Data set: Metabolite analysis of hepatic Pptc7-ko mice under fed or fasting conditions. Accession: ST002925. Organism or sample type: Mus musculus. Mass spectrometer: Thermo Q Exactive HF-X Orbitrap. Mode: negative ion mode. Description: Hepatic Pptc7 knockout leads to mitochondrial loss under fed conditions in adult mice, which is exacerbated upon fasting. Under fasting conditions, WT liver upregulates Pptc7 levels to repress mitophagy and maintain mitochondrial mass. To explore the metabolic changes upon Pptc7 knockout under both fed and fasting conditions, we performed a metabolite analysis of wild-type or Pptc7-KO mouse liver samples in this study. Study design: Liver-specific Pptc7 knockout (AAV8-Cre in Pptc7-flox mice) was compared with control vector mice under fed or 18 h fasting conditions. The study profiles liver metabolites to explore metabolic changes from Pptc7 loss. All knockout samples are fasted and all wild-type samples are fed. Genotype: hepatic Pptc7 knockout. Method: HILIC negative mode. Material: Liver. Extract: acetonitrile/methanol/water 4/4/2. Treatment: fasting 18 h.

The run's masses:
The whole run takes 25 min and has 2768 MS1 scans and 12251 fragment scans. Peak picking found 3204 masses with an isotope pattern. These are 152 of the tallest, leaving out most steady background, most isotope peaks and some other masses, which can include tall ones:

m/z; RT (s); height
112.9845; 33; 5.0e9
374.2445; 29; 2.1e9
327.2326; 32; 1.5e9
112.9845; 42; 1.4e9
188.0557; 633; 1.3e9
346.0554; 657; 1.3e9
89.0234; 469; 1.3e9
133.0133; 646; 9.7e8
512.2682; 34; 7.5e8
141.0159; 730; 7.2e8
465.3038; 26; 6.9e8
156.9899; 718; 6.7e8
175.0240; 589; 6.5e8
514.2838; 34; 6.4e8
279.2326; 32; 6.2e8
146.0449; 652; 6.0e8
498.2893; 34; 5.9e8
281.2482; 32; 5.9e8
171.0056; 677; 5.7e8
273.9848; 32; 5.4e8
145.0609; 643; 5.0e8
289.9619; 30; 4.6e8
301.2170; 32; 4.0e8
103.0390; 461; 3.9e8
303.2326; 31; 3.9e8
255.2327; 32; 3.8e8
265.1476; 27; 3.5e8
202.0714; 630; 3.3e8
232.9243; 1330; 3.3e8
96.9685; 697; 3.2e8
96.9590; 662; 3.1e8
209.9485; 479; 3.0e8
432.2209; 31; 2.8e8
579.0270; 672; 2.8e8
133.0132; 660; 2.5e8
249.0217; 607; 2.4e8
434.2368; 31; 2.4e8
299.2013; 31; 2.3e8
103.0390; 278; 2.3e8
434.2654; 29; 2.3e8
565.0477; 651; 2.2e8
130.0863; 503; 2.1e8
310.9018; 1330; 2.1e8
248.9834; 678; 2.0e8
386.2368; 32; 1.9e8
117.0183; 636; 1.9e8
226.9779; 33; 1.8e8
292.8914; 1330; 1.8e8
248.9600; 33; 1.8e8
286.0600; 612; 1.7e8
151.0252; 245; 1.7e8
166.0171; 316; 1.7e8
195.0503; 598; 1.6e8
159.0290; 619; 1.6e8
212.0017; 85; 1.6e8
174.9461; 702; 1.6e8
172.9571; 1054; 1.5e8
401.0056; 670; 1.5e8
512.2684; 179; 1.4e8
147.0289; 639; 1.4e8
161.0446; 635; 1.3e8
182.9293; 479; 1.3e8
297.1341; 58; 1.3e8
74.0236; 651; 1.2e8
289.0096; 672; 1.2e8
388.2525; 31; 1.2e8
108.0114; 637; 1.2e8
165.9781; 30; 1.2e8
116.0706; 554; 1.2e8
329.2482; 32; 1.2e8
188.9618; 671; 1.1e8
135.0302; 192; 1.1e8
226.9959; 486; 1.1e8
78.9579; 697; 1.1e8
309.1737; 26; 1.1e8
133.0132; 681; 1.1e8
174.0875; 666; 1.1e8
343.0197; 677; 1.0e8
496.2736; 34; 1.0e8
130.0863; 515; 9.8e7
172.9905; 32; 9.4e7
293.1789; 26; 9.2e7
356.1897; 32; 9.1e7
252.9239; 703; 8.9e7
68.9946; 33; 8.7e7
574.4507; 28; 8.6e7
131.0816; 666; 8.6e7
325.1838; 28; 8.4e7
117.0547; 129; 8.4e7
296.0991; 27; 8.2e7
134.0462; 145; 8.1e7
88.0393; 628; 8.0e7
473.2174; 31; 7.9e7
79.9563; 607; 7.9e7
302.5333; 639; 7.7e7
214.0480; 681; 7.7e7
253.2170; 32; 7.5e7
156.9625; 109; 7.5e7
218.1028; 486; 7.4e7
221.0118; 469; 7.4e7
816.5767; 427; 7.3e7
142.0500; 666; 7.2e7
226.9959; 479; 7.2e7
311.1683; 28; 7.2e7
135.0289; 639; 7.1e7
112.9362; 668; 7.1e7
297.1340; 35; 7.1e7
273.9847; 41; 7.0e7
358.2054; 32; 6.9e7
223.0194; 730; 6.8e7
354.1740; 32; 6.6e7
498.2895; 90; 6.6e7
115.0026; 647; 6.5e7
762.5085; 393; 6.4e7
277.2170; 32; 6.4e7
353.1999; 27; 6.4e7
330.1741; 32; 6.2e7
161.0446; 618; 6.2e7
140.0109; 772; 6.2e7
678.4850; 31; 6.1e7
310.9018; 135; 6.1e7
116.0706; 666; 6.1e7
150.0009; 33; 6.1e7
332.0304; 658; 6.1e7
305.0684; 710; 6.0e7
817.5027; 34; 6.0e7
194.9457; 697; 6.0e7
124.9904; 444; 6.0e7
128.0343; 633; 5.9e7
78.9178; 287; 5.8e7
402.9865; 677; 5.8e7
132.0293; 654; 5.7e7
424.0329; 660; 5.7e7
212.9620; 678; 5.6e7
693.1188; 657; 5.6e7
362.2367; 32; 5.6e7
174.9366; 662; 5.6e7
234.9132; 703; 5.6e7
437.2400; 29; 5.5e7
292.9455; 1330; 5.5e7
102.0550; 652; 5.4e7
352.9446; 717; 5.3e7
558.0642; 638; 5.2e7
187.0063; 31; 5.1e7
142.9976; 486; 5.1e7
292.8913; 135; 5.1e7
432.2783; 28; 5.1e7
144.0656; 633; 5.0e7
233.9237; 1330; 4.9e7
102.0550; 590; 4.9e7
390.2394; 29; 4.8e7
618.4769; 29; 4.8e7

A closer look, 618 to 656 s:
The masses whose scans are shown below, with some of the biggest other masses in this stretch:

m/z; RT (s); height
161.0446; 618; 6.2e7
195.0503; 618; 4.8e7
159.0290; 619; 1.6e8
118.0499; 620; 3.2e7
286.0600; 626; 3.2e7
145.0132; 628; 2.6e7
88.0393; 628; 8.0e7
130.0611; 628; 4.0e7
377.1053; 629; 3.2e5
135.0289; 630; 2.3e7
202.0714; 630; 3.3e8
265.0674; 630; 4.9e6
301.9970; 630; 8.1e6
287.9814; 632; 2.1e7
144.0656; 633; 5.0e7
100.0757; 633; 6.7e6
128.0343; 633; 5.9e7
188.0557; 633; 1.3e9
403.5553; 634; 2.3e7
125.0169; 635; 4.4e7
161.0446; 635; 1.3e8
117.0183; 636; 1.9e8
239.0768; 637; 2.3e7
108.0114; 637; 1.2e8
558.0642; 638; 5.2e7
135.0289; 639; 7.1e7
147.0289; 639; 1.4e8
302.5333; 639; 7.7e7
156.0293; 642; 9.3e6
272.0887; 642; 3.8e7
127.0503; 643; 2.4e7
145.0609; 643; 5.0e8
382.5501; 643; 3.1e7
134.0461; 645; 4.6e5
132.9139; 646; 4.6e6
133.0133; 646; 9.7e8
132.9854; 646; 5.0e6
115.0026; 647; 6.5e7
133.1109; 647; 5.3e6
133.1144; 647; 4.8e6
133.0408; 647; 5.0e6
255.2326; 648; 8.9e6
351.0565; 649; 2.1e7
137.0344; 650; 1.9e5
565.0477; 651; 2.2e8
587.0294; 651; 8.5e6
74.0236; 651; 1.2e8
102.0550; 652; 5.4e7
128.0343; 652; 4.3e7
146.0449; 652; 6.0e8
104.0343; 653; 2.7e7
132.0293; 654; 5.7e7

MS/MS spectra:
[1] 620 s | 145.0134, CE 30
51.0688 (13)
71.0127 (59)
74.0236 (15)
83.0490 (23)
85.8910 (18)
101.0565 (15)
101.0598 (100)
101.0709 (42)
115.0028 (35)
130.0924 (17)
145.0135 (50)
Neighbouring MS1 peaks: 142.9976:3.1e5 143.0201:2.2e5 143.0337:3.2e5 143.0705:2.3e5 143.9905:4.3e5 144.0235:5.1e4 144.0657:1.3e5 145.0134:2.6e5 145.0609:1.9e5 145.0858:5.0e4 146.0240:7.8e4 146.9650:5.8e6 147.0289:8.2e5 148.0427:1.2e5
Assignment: Ion formula probably C5H5O5-. A better scan would help confirm this.

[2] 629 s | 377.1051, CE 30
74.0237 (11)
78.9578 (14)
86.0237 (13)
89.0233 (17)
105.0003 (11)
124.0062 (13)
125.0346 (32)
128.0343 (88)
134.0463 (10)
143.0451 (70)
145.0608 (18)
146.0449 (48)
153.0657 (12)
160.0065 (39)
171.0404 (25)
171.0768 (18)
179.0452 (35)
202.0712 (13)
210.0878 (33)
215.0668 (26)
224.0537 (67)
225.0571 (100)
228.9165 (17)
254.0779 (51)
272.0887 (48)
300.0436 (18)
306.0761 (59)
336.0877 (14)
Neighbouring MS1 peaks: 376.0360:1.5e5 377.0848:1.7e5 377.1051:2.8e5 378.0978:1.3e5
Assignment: Unassigned.

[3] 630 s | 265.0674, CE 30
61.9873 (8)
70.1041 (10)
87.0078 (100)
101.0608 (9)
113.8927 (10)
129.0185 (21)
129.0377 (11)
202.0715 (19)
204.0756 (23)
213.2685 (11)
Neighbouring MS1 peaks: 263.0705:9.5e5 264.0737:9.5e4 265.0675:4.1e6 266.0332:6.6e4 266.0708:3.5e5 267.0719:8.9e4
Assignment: Formula candidates: C8H13N2O8- 0.83. The first would be C8H14N2O8 as [M-H]-. Assuming C8H13N2O8-: assigned product ions: 129.0185 C5H5O4-, 101.0608 C5H9O2-, 87.0078 C3H3O3-.

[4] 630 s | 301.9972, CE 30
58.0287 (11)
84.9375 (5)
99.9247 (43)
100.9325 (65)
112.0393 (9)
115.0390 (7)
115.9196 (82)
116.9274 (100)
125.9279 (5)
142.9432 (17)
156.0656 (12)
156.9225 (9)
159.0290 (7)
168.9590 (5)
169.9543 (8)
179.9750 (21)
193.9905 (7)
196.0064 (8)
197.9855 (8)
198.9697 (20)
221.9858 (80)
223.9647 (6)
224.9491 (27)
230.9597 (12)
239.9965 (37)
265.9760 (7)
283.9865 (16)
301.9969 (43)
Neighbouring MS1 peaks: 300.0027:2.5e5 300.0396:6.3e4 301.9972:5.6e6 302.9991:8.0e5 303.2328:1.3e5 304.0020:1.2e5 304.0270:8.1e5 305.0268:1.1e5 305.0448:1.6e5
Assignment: Reads as inorganic or metal-containing ion.

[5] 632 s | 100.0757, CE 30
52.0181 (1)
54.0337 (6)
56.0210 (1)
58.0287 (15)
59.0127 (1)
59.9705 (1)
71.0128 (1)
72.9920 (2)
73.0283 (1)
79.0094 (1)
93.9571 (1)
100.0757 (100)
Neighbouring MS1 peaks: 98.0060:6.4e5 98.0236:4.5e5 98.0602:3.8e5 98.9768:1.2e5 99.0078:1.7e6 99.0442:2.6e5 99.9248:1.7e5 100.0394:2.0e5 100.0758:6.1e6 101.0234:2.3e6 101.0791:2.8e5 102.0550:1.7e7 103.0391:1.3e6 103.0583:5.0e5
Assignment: C5H10NO-; most likely C5H11NO as [M-H]-. No structure assigned.
Assigned peaks:
52.0181 C3H2N-
54.0337 C3H4N- (loss of C2H6O)
58.0287 C2H4NO- (loss of C3H6)
100.0757 C5H10NO- precursor

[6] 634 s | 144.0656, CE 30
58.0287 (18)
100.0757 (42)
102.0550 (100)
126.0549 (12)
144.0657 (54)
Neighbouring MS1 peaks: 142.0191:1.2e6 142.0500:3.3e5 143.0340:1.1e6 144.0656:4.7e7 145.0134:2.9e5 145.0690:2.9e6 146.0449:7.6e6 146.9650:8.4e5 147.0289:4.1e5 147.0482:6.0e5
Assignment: Likely 4-acetamidobutanoate, CC(=O)NCCCC(=O)O (C6H11NO3, [M-H]-).
Chance of each structure for C6H11NO3 [M-H]-:
4-acetamidobutanoate, CC(=O)NCCCC(=O)O (0.89)
other (0.11)
Assigned peaks:
58.0287 C2H4NO- (loss of C4H6O2)
100.0757 C5H10NO- (loss of CO2)
102.0550 C4H8NO2- (loss of C2H2O)
126.0549 C6H8NO2- (loss of H2O)
144.0657 C6H10NO3- precursor

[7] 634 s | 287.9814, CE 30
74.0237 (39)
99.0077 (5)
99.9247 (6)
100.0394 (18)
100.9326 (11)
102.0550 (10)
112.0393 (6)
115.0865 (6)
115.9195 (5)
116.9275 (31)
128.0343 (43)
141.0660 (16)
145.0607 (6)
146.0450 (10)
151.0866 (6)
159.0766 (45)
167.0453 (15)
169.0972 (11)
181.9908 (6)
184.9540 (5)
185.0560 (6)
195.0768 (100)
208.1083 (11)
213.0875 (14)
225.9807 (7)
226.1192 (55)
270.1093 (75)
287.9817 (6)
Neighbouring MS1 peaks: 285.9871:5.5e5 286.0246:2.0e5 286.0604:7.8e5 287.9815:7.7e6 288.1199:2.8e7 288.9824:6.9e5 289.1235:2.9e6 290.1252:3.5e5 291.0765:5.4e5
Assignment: Reads as inorganic or metal-containing ion. A better scan would help confirm this. The spectrum may be mixed.

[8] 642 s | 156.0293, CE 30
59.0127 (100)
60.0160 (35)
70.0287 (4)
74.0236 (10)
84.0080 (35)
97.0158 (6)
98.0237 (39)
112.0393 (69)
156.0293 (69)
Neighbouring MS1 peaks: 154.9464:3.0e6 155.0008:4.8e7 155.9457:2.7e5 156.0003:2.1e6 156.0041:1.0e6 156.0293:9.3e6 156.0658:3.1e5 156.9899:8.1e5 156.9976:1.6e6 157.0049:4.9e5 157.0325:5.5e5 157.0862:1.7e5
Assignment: Ion formula C5H3N5Na-; adduct and structure open. This ion alone may not settle the call. Much of the strong signal is not assigned to this ion.

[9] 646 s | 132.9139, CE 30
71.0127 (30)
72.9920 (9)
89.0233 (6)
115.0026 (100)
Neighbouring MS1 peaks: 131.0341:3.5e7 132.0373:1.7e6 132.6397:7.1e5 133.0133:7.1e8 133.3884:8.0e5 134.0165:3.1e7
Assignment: Unknown. The spectrum may be mixed.

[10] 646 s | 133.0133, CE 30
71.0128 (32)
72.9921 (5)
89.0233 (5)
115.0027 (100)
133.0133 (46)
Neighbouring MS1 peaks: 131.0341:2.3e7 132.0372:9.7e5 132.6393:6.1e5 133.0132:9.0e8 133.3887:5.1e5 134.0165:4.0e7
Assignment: [M-H]- of C4H6O5; probably Malic acid, O=C(O)CC(O)C(=O)O or a near isomer.
Chance of each structure for C4H6O5 [M-H]-:
Malic acid, O=C(O)CC(O)C(=O)O (0.36)
2,3-dihydroxy-4-oxobutanoic acid, O=CC(O)C(O)C(=O)O (0.09)
2,4,4-trihydroxybut-3-enoic acid, O=C(O)C(O)C=C(O)O (0.08)
3,4,4-trihydroxybut-2-enoic acid, O=C(O)C=C(O)C(O)O (0.04)
other (0.43)
Assigned peaks:
71.0128 C3H3O2- (loss of CH2O3)
72.9921 C2HO3- (loss of C2H4O2)
89.0233 C3H5O3- (loss of CO2)
115.0027 C4H3O4- (loss of H2O)
133.0133 C4H5O5- precursor

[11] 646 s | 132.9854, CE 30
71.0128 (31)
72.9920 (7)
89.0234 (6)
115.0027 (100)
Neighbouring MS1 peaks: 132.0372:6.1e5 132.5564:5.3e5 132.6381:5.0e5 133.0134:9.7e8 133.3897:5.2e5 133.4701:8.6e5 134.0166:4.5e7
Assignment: Not annotated. The spectrum may be mixed.

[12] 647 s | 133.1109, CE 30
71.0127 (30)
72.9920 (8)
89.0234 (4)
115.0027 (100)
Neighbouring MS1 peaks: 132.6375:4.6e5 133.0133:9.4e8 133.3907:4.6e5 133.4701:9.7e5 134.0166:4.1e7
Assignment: No annotation. The spectrum may be mixed.

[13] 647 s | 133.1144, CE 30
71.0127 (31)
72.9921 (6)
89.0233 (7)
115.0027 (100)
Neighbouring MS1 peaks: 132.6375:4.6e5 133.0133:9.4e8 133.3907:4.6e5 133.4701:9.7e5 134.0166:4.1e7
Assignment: Not annotated. The spectrum may be mixed.

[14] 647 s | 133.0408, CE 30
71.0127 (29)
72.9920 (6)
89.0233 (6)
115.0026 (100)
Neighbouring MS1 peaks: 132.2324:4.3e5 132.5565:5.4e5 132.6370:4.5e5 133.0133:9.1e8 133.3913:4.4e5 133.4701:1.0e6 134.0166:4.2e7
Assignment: Not annotated. The spectrum may be mixed.

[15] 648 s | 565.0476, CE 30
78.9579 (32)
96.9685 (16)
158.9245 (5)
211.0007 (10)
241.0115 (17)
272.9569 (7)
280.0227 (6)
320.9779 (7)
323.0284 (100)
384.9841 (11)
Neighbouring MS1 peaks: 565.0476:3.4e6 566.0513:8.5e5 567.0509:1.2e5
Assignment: Level 2: Uridine diphosphate glucose | C15H24N2O17P2 | [M-H]- | O=c1ccn(C2OC(COP(=O)(O)OP(=O)(O)OC3OC(CO)C(O)C(O)C3O)C(O)C2O)c(=O)[nH]1 A positional isomer or stereoisomer could give the same spectrum.
Assigned peaks:
78.9579 O3P-
96.9685 H2O4P-
211.0007 C5H8O7P-
323.0284 C7H17O10P2-
384.9841 C14H11O9P2-

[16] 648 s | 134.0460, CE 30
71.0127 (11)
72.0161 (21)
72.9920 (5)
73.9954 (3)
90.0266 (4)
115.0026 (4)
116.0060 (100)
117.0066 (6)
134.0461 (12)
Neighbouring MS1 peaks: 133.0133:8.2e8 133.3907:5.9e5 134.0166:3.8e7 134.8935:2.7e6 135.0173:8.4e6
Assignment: No confident match or formula. The spectrum may be mixed.

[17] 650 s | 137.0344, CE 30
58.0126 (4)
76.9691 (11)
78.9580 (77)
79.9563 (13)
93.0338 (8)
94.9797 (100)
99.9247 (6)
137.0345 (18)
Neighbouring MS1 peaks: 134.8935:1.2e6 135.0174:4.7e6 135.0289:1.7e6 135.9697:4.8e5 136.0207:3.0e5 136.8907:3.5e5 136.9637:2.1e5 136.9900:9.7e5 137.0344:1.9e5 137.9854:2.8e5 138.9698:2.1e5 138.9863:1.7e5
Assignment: Reads as inorganic or metal-containing ion. A better scan would help confirm this. The spectrum may be mixed.

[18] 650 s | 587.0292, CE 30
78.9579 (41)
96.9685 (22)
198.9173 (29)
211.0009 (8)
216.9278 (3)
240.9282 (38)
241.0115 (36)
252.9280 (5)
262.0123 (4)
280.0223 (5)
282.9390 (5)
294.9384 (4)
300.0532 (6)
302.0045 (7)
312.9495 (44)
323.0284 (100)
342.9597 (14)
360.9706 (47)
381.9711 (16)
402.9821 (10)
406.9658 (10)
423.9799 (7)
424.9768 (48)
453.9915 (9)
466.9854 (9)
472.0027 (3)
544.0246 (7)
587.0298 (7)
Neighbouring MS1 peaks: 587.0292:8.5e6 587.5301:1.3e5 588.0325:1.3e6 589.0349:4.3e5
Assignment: Appears at about the same time as scan 15, and the two masses fit one molecule, C15H24N2O17P2, as [M-H]- there and [M+Na-2H]- here. [M+Na-2H]- of C15H24N2O17P2; probably Uridine diphosphate glucose, O=c1nc(O)ccn1C1OC(COP(=O)(O)OP(=O)(O)OC2OC(CO)C(O)C(O)C2O)C(O)C1O or a near isomer. Class: Pyrimidine nucleotides. This ion alone may not settle the call.
Assigned peaks:
78.9579 O3P-
96.9685 H2O4P-
240.9282 C4H3O8P2-
252.9280 C5H3O8P2-
282.9390 C6H5O9P2-
381.9711 C10H10NO11P2-
453.9915 C13H14NO13P2-
587.0298 C15H22N2NaO17P2- precursor

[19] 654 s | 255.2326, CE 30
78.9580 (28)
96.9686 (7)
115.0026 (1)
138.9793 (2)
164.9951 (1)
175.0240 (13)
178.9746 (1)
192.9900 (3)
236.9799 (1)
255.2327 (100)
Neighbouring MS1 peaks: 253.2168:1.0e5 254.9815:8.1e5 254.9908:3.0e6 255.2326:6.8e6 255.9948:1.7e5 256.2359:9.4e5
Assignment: C16H31O2-; most likely C16H32O2 as [M-H]-. No structure assigned.

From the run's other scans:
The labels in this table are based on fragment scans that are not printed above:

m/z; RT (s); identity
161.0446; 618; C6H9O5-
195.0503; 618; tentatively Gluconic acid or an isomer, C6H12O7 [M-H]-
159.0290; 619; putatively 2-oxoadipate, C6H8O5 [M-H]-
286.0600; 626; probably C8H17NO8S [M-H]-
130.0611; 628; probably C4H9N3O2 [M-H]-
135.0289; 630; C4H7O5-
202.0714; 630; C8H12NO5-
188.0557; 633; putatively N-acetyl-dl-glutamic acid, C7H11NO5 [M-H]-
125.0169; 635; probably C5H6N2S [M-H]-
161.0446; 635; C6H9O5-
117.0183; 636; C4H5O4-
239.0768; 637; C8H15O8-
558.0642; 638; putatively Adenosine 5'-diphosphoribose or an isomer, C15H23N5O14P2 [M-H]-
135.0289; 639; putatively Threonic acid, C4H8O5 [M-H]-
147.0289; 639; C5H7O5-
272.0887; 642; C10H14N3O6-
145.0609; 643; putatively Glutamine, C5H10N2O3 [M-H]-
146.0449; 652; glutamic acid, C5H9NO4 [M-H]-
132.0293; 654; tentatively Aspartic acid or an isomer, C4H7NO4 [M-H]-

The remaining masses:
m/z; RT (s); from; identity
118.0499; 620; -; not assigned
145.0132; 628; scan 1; tentatively C5H5O5-
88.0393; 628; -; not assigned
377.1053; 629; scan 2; not assigned
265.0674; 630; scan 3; not assigned
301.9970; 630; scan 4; probably an inorganic or metal-containing ion
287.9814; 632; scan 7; probably an inorganic or metal-containing ion
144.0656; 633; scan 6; likely 4-acetamidobutanoate, C6H11NO3 [M-H]-
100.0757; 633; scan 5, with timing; C5H10NO-, probably an in-source fragment of the molecule that gives 144.0656 (likely 4-acetamidobutanoate)
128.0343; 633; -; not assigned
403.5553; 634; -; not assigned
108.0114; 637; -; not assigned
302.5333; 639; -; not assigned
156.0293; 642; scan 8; probably C5H3N5Na- (the spectrum may be mixed)
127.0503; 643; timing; probably [M-H-H2O]- of the molecule that gives 145.0609 (putatively Glutamine)
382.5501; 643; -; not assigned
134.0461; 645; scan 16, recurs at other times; not assigned (perhaps background, or a peak's tail)
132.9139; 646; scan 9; not assigned
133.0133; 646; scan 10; likely Malic acid or an isomer, C4H6O5 [M-H]-
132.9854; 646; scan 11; not assigned
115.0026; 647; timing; probably [M-H-H2O]- of the molecule that gives 133.0133 (likely Malic acid or an isomer)
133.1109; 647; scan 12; not assigned
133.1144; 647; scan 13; not assigned
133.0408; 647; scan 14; not assigned
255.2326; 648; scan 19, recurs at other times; probably C16H32O2 [M-H]- (perhaps background, or a peak's tail)
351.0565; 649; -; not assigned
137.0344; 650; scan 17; probably an inorganic or metal-containing ion
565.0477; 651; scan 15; putatively Uridine diphosphate glucose or an isomer, C15H24N2O17P2 [M-H]-
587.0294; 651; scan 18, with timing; probably [M+Na-2H]- of the molecule that gives 565.0477 (putatively Uridine diphosphate glucose or an isomer)
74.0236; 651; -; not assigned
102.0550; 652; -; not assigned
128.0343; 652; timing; probably [M-H-H2O]- of the molecule that gives 146.0449 (glutamic acid)
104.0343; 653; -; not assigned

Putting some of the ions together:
- At 633 s, 2 masses probably come from one molecule, likely 4-acetamidobutanoate (C6H11NO3): 144.0656 [M-H]- and 100.0757 fragment.
- At 643 s, 2 masses probably come from one molecule, putatively Glutamine (C5H10N2O3): 145.0609 [M-H]- and 127.0503 [M-H-H2O]-.
- At 646 s, 2 masses probably come from one molecule, likely Malic acid or an isomer (C4H6O5): 133.0133 [M-H]- and 115.0026 [M-H-H2O]-.
- At 651 s, 2 masses probably come from one molecule, putatively Uridine diphosphate glucose or an isomer (C15H24N2O17P2): 565.0477 [M-H]- and 587.0294 [M+Na-2H]-.
- At 652 s, 2 masses probably come from one molecule, glutamic acid (C5H9NO4): 146.0449 [M-H]- and 128.0343 [M-H-H2O]-.